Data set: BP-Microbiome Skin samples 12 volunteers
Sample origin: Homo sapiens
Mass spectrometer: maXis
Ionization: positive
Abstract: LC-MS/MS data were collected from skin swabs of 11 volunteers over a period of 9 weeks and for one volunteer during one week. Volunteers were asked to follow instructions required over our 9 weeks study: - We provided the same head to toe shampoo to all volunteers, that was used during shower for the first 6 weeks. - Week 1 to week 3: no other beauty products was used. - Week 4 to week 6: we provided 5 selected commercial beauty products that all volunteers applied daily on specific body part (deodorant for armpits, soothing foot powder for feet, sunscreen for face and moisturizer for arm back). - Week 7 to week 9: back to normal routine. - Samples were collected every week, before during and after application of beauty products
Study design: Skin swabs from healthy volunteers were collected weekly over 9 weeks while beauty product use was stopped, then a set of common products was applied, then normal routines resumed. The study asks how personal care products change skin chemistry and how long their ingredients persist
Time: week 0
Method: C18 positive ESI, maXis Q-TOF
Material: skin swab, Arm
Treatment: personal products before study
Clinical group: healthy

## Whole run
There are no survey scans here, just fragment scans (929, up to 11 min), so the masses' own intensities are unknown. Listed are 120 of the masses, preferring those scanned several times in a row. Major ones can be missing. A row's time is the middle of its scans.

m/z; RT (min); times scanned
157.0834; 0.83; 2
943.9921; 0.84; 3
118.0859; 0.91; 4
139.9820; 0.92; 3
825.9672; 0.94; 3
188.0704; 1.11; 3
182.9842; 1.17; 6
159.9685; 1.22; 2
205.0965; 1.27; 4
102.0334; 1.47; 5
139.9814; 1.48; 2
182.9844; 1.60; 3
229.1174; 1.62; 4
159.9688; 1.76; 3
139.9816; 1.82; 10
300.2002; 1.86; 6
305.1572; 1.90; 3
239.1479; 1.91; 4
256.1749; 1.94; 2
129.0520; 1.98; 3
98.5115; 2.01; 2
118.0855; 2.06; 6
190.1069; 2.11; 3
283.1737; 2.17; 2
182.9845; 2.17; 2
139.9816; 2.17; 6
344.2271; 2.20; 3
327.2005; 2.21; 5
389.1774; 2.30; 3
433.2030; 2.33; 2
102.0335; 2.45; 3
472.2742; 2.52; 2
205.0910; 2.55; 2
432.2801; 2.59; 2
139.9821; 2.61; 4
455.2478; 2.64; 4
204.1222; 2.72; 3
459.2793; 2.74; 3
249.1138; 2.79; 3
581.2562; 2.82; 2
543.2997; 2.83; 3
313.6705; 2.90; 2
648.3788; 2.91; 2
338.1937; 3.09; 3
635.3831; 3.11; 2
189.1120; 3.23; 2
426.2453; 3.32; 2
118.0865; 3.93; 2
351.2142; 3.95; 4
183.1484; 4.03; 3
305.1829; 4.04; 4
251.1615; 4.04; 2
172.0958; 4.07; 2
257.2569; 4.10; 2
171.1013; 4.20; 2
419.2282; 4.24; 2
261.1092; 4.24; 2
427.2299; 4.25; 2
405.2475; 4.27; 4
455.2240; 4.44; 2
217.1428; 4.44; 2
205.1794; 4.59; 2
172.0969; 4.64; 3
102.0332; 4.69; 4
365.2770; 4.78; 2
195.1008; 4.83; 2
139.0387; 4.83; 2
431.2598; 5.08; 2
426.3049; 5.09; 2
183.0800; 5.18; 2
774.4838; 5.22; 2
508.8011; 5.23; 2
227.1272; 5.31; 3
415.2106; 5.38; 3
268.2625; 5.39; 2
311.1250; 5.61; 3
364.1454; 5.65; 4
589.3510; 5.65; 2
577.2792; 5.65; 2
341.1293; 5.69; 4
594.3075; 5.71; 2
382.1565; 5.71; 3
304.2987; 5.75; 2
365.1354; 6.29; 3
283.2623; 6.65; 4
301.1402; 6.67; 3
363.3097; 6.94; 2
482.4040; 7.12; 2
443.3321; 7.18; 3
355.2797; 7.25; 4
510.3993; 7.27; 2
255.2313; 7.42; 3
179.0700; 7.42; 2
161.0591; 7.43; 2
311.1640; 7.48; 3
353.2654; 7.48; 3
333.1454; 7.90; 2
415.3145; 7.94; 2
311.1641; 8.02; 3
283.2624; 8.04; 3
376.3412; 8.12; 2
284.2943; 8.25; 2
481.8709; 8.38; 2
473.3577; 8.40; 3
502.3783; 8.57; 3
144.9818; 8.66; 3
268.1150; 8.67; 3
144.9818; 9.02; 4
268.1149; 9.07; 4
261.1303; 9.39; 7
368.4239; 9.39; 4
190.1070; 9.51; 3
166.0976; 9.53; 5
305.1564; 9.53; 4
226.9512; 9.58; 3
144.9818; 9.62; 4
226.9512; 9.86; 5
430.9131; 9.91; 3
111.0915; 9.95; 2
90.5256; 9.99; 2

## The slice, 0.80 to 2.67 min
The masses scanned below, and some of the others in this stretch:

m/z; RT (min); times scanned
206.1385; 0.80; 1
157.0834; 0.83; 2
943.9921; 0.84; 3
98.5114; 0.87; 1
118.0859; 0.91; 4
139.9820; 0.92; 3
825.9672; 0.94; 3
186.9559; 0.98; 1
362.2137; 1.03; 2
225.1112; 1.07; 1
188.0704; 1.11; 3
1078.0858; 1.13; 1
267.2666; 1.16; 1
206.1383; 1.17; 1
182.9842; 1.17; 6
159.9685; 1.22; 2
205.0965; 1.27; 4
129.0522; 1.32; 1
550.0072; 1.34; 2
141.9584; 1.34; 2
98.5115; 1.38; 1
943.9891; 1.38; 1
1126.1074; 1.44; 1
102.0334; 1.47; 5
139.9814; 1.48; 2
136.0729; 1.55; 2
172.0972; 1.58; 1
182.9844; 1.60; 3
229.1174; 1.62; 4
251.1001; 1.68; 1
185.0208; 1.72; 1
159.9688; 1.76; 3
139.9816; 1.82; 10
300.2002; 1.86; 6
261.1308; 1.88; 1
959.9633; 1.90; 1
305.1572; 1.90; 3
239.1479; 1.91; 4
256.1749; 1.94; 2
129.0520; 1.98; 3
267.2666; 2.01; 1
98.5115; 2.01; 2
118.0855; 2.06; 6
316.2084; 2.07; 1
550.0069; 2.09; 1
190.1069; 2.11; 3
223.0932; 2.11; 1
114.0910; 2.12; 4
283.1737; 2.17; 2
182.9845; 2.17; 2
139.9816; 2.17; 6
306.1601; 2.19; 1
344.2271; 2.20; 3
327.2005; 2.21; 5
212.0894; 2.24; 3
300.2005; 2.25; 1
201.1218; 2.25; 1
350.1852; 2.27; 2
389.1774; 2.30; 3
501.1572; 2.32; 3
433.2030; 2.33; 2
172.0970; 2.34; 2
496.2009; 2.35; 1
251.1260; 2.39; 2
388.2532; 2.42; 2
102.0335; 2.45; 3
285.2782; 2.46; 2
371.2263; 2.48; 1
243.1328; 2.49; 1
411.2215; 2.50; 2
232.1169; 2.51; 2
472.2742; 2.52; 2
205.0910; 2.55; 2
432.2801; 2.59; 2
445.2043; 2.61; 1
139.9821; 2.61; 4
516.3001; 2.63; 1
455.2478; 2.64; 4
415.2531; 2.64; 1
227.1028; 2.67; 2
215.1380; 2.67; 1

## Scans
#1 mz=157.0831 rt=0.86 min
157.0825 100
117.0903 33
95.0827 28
The ion is C6H14NaO3+. Another ion of the same compound would help confirm this.
Fragment ions:
- 117.0903 C6H13O2+ (HNaO lost)
- 157.0825 C6H14NaO3+ (precursor)

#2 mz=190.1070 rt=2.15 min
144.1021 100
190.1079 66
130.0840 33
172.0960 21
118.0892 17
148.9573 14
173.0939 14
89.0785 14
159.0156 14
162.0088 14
The ion is C8H16NO4+. Some main peaks are unassigned, so the spectrum may be mixed.

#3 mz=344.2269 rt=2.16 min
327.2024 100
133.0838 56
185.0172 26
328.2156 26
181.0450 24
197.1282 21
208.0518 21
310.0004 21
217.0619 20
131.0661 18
The ion is C14H34NO8+. This scan alone may not settle the call. Some main peaks are unassigned, so the spectrum may be mixed.

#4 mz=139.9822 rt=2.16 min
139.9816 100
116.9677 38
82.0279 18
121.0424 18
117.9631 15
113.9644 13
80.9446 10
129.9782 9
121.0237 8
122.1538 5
Likely inorganic or metal-containing ion. This scan alone may not settle the call.

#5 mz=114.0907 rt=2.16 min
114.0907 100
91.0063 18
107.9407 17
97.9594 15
Ion formula probably C6H12NO+.

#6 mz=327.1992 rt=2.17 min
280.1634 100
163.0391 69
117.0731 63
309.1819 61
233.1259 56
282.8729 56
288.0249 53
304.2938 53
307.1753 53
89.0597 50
Ion formula probably C14H31O8+. This scan alone may not settle the call. Some main peaks are unassigned, so the spectrum may be mixed.

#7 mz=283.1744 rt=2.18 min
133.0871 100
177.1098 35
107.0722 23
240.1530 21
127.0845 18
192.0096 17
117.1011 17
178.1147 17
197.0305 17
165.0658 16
The ion is C12H27O7+. This scan alone may not settle the call. Some main peaks are unassigned, so the spectrum may be mixed.

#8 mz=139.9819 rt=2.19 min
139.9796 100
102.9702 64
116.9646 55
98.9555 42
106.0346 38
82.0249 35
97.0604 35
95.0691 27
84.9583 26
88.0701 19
Likely inorganic or metal-containing ion. This scan alone may not settle the call.

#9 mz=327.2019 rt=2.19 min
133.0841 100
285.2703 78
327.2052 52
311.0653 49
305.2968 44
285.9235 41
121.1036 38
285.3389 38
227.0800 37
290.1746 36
No confident formula. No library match.

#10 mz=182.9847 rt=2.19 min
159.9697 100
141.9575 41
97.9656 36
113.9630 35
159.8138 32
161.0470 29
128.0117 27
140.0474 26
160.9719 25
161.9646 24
Likely inorganic or metal-containing ion. This scan alone may not settle the call.

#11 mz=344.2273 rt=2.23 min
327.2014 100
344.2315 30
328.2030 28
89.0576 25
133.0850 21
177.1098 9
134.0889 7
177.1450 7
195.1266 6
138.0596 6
Ion formula probably C14H34NO8+. Another ion of the same compound would help confirm this.
Fragment ions:
- 133.0850 C6H13O3+
- 327.2014 C14H31O8+ (NH3 lost)
- 344.2315 C14H34NO8+ (precursor)

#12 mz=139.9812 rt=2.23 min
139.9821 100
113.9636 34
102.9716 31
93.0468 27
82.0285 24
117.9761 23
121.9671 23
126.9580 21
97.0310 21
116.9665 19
Likely inorganic or metal-containing ion. This scan alone may not settle the call.

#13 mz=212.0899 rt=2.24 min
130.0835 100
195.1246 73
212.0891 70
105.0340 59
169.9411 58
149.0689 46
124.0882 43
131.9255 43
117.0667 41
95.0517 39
Ion formula probably C8H15NNaO4+. Another ion of the same compound would help confirm this.

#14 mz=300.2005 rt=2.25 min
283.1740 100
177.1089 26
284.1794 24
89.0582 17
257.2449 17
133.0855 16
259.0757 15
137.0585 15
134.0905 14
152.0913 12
Likely Hexaethylene glycol, OCCOCCOCCOCCOCCOCCO (C12H26O7, [M+NH4]+). Class: Organooxygen compounds. This scan alone may not settle the call.
Chance of each structure for C12H26O7 [M+NH4]+:
- Hexaethylene glycol, OCCOCCOCCOCCOCCOCCO 0.85
- something else 0.15
Fragment ions:
- 89.0582 C4H9O2+ (*CCOCCO)
- 133.0855 C6H13O3+ (*CCOCCOCCO)
- 137.0585 C8H9O2+
- 152.0913 C5H14NO4+
- 283.1740 C12H27O7+ (NH3 lost)

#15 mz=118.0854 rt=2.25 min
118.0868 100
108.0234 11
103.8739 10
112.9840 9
Ion formula probably C5H12NO2+. This scan alone may not settle the call.

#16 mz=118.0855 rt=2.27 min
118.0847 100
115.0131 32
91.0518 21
Ion formula probably C5H12NO2+. This scan alone may not settle the call.

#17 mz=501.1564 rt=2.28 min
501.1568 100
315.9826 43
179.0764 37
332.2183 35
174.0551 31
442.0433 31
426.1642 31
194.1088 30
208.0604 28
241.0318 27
Ion formula probably C20H30NaO13+. Another ion of the same compound would help confirm this. Some main peaks are unassigned, so the spectrum may be mixed.

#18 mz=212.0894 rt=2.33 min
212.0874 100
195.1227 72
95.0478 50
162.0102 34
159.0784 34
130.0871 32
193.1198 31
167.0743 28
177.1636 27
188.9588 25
Ion formula probably C8H15NNaO4+. Another ion of the same compound would help confirm this. Some main peaks are unassigned, so the spectrum may be mixed.

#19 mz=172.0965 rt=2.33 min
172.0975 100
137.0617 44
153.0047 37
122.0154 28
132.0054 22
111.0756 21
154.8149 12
Ion formula probably C8H14NO3+. Another ion of the same compound would help confirm this.

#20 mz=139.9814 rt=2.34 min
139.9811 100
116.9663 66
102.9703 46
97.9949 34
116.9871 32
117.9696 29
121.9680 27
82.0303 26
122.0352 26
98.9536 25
Likely inorganic or metal-containing ion. This scan alone may not settle the call.

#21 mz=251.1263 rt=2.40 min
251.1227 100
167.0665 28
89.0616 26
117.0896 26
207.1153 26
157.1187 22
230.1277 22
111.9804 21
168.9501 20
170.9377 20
Ion formula probably C12H20NaO4+. This scan alone may not settle the call. Some main peaks are unassigned, so the spectrum may be mixed.

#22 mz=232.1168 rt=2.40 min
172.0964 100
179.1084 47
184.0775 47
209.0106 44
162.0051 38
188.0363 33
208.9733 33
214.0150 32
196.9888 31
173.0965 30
Ion formula probably C10H18NO5+. This scan alone may not settle the call. Some main peaks are unassigned, so the spectrum may be mixed.

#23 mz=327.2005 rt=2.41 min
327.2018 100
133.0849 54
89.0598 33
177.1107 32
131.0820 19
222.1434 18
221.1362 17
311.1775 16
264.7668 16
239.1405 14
Tentatively heptaethylene glycol, OCCOCCOCCOCCOCCOCCOCCO (C14H30O8, [M+H]+).

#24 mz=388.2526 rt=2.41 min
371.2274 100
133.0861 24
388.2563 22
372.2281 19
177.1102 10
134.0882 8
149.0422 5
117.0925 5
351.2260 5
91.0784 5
Likely Octaethylene glycol, OCCOCCOCCOCCOCCOCCOCCOCCO (C16H34O9, [M+NH4]+). This scan alone may not settle the call.
Chance of each structure for C16H34O9 [M+NH4]+:
- Octaethylene glycol, OCCOCCOCCOCCOCCOCCOCCOCCO 0.78
- something else 0.22
Fragment ions:
- 133.0861 C6H13O3+ (*CCOCCOCCO)
- 371.2274 C16H35O9+ (NH3 lost)
- 388.2563 C16H38NO9+ (precursor)

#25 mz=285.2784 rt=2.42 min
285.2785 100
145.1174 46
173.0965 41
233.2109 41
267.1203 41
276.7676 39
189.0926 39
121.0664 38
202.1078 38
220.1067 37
The ion is C18H37O2+. This scan alone may not settle the call. Some main peaks are unassigned, so the spectrum may be mixed.

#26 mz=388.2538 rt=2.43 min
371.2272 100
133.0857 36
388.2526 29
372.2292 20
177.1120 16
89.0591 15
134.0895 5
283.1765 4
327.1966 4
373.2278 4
Likely Octaethylene glycol, OCCOCCOCCOCCOCCOCCOCCOCCO (C16H34O9, [M+NH4]+). Class: Organooxygen compounds.
Chance of each structure for C16H34O9 [M+NH4]+:
- Octaethylene glycol, OCCOCCOCCOCCOCCOCCOCCOCCO 0.86
- something else 0.14
Fragment ions:
- 89.0591 C4H9O2+ (*CCOCCO)
- 133.0857 C6H13O3+ (*CCOCCOCCO)
- 177.1120 C8H17O4+ (*CCOCCOCCOCCO)
- 283.1765 C12H27O7+ (*OCCOCCOCCOCCOCCOCCO)
- 371.2272 C16H35O9+ (NH3 lost)
- 388.2526 C16H38NO9+ (precursor)

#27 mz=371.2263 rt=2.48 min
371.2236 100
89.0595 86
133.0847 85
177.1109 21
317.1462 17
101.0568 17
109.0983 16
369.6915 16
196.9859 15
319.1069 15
Elutes with scan 24, and together they fit one molecule, C16H34O9, as [M+NH4]+ there and [M+H]+ here. So this ion is probably C16H35O9+.

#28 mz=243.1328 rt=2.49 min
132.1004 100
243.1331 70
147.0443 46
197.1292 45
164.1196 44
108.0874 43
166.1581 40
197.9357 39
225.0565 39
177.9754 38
The ion is C11H19N2O4+. This scan alone may not settle the call. Some main peaks are unassigned, so the spectrum may be mixed.

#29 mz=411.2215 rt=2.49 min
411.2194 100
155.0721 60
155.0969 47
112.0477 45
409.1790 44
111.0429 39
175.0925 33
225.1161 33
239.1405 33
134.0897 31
No confident formula. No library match.

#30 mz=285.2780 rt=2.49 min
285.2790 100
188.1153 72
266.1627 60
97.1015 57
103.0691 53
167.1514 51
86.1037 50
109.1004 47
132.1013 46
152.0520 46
Ion formula probably C18H37O2+. This scan alone may not settle the call. Some main peaks are unassigned, so the spectrum may be mixed.

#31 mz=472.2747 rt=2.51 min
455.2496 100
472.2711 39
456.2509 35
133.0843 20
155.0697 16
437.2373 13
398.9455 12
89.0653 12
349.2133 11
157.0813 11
Ion formula probably C20H42NO11+. This scan alone may not settle the call.
Fragment ions:
- 133.0843 C6H13O3+
- 155.0697 C8H11O3+
- 437.2373 C20H37O10+ (H2O + NH3 lost)
- 455.2496 C20H39O11+ (NH3 lost)
- 472.2711 C20H42NO11+ (precursor)

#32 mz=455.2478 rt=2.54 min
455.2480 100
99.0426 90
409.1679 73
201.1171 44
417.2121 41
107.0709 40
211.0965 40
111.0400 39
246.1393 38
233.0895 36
Ion formula probably C20H39O11+. Another ion of the same compound would help confirm this. Some main peaks are unassigned, so the spectrum may be mixed.

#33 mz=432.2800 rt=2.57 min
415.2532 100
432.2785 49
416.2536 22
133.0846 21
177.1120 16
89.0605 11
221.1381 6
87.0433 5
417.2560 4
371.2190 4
Likely Nonaethylene glycol, OCCOCCOCCOCCOCCOCCOCCOCCOCCO (C18H38O10, [M+NH4]+). Class: Organooxygen compounds.
Chance of each structure for C18H38O10 [M+NH4]+:
- Nonaethylene glycol, OCCOCCOCCOCCOCCOCCOCCOCCOCCO 0.84
- something else 0.16
Fragment ions:
- 87.0433 C4H7O2+
- 89.0605 C4H9O2+ (*CCOCCO)
- 133.0846 C6H13O3+ (*CCOCCOCCO)
- 177.1120 C8H17O4+ (*CCOCCOCCOCCO)
- 221.1381 C10H21O5+ (*CCOCCOCCOCCOCCO)
- 415.2532 C18H39O10+ (NH3 lost)
- 432.2785 C18H42NO10+ (precursor)

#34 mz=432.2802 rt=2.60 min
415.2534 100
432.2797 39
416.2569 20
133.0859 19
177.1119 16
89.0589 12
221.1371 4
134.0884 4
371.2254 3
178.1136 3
Likely Nonaethylene glycol, OCCOCCOCCOCCOCCOCCOCCOCCOCCO (C18H38O10, [M+NH4]+). Class: Organooxygen compounds.
Chance of each structure for C18H38O10 [M+NH4]+:
- Nonaethylene glycol, OCCOCCOCCOCCOCCOCCOCCOCCOCCO 0.85
- something else 0.15
Fragment ions:
- 89.0589 C4H9O2+ (*CCOCCO)
- 133.0859 C6H13O3+ (*CCOCCOCCO)
- 177.1119 C8H17O4+ (*CCOCCOCCOCCO)
- 221.1371 C10H21O5+ (*CCOCCOCCOCCOCCO)
- 415.2534 C18H39O10+ (NH3 lost)
- 432.2797 C18H42NO10+ (precursor)

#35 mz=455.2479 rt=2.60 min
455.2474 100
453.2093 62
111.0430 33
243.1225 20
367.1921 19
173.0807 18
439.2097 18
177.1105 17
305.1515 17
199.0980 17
No confident formula. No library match.

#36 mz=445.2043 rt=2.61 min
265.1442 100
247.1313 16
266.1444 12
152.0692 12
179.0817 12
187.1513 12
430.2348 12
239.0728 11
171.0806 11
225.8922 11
Ion C21H33O10+, likely [M+H]+ of C21H32O10; structure open. This scan alone may not settle the call.
Chance of each structure for C21H32O10 [M+H]+:
- dihydrophaseic acid 4-O-glucoside, CC(C=CC1(O)C2(C)COC1(C)CC(OC1OC(CO)C(O)C(O)C1O)C2)=CC(=O)O 0.33
- something else 0.67
Fragment ions:
- 171.0806 C12H11O+
- 247.1313 C15H19O3+
- 265.1442 C15H21O4+

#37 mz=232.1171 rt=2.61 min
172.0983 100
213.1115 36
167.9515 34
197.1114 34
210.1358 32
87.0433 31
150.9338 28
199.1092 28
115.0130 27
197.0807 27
Ion formula probably C10H18NO5+. This scan alone may not settle the call. Some main peaks are unassigned, so the spectrum may be mixed.

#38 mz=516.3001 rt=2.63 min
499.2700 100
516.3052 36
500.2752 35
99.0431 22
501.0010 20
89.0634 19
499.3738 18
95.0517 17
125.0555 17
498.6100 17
Ion formula probably C22H46NO12+. This scan alone may not settle the call. Some main peaks are unassigned, so the spectrum may be mixed.

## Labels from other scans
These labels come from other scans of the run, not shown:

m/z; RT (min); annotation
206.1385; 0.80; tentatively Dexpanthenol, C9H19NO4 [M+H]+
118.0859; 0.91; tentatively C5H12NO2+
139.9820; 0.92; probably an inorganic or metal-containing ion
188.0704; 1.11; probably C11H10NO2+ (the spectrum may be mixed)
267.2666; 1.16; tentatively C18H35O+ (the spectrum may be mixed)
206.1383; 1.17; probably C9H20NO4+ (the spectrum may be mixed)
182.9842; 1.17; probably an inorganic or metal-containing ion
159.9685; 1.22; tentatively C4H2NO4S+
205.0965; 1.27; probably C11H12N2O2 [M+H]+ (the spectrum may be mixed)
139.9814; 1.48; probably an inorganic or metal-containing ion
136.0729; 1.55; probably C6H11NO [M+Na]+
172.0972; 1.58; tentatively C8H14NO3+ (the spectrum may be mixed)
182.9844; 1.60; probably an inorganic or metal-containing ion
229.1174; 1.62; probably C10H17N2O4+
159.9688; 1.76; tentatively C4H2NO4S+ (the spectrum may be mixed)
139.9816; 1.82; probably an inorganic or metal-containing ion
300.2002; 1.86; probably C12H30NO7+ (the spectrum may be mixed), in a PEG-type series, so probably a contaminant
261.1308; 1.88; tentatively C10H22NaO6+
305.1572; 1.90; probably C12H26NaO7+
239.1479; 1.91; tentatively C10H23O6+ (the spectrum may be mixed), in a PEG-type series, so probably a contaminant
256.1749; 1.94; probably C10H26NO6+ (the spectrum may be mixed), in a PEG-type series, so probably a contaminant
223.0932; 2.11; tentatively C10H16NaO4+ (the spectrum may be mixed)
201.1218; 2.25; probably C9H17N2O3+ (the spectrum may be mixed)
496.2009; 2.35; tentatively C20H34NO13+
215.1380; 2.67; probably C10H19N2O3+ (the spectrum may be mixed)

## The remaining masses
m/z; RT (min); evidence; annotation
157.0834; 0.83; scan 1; probably C6H14NaO3+
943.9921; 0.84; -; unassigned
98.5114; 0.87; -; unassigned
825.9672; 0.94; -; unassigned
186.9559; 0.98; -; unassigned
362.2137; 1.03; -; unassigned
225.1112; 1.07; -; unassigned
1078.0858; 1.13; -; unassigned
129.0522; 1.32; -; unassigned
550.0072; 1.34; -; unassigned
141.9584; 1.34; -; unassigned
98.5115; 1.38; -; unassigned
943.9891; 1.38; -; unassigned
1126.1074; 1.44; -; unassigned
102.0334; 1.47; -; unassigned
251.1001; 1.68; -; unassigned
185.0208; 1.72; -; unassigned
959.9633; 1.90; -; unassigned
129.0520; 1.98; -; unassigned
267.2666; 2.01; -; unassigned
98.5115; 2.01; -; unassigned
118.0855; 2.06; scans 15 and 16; tentatively C5H12NO2+
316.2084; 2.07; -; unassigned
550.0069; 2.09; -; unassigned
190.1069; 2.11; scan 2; probably C8H16NO4+ (the spectrum may be mixed)
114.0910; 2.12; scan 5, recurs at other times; tentatively C6H12NO+ (perhaps background, or a peak's tail)
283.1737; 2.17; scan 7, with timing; probably [M+H]+ of the molecule that gives 300.2005 (likely Hexaethylene glycol), usually a lab contaminant
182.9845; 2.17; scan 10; probably an inorganic or metal-containing ion
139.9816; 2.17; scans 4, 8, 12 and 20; probably an inorganic or metal-containing ion
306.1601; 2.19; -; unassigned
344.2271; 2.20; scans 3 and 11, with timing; probably [M+NH4]+ of the molecule that gives 327.2005 (tentatively heptaethylene glycol), usually a lab contaminant
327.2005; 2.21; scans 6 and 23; tentatively heptaethylene glycol, C14H30O8 [M+H]+, usually a lab contaminant
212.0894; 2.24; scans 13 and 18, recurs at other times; tentatively C8H15NNaO4+ (perhaps background, or a peak's tail)
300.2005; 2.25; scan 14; likely Hexaethylene glycol, C12H26O7 [M+NH4]+, usually a lab contaminant
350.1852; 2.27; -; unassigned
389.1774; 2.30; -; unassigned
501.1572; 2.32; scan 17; tentatively C20H30NaO13+ (the spectrum may be mixed)
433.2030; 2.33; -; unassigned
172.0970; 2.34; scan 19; tentatively C8H14NO3+
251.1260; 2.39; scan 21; tentatively C12H20NaO4+ (the spectrum may be mixed)
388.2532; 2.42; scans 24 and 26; likely Octaethylene glycol, C16H34O9 [M+NH4]+, usually a lab contaminant
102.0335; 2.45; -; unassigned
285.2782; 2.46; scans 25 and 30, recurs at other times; probably C18H37O2+ (the spectrum may be mixed) (perhaps background, or a peak's tail)
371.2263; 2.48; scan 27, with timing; probably [M+H]+ of the molecule that gives 388.2532 (likely Octaethylene glycol), usually a lab contaminant
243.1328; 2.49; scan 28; probably C11H19N2O4+ (the spectrum may be mixed)
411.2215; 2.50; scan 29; unassigned
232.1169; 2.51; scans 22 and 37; tentatively C10H18NO5+ (the spectrum may be mixed)
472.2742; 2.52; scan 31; tentatively C20H42NO11+
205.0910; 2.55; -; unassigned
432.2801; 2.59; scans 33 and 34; likely Nonaethylene glycol, C18H38O10 [M+NH4]+, usually a lab contaminant
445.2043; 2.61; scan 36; probably C21H32O10 [M+H]+
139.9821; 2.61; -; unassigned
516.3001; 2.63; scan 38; tentatively C22H46NO12+ (the spectrum may be mixed)
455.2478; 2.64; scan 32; tentatively C20H39O11+ (the spectrum may be mixed)
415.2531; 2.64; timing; probably [M+H]+ of the molecule that gives 432.2801 (likely Nonaethylene glycol), usually a lab contaminant
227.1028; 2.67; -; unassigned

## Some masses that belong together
- At 2.21 min, 2 masses probably come from one molecule, tentatively heptaethylene glycol (C14H30O8), usually a lab contaminant: 327.2005 [M+H]+ and 344.2271 [M+NH4]+.
- At 2.25 min, 2 masses probably come from one molecule, likely Hexaethylene glycol (C12H26O7), usually a lab contaminant: 300.2005 [M+NH4]+ and 283.1737 [M+H]+.
- At 2.42 min, 2 masses probably come from one molecule, likely Octaethylene glycol (C16H34O9), usually a lab contaminant: 388.2532 [M+NH4]+ and 371.2263 [M+H]+.
- At 2.59 min, 2 masses probably come from one molecule, likely Nonaethylene glycol (C18H38O10), usually a lab contaminant: 432.2801 [M+NH4]+ and 415.2531 [M+H]+.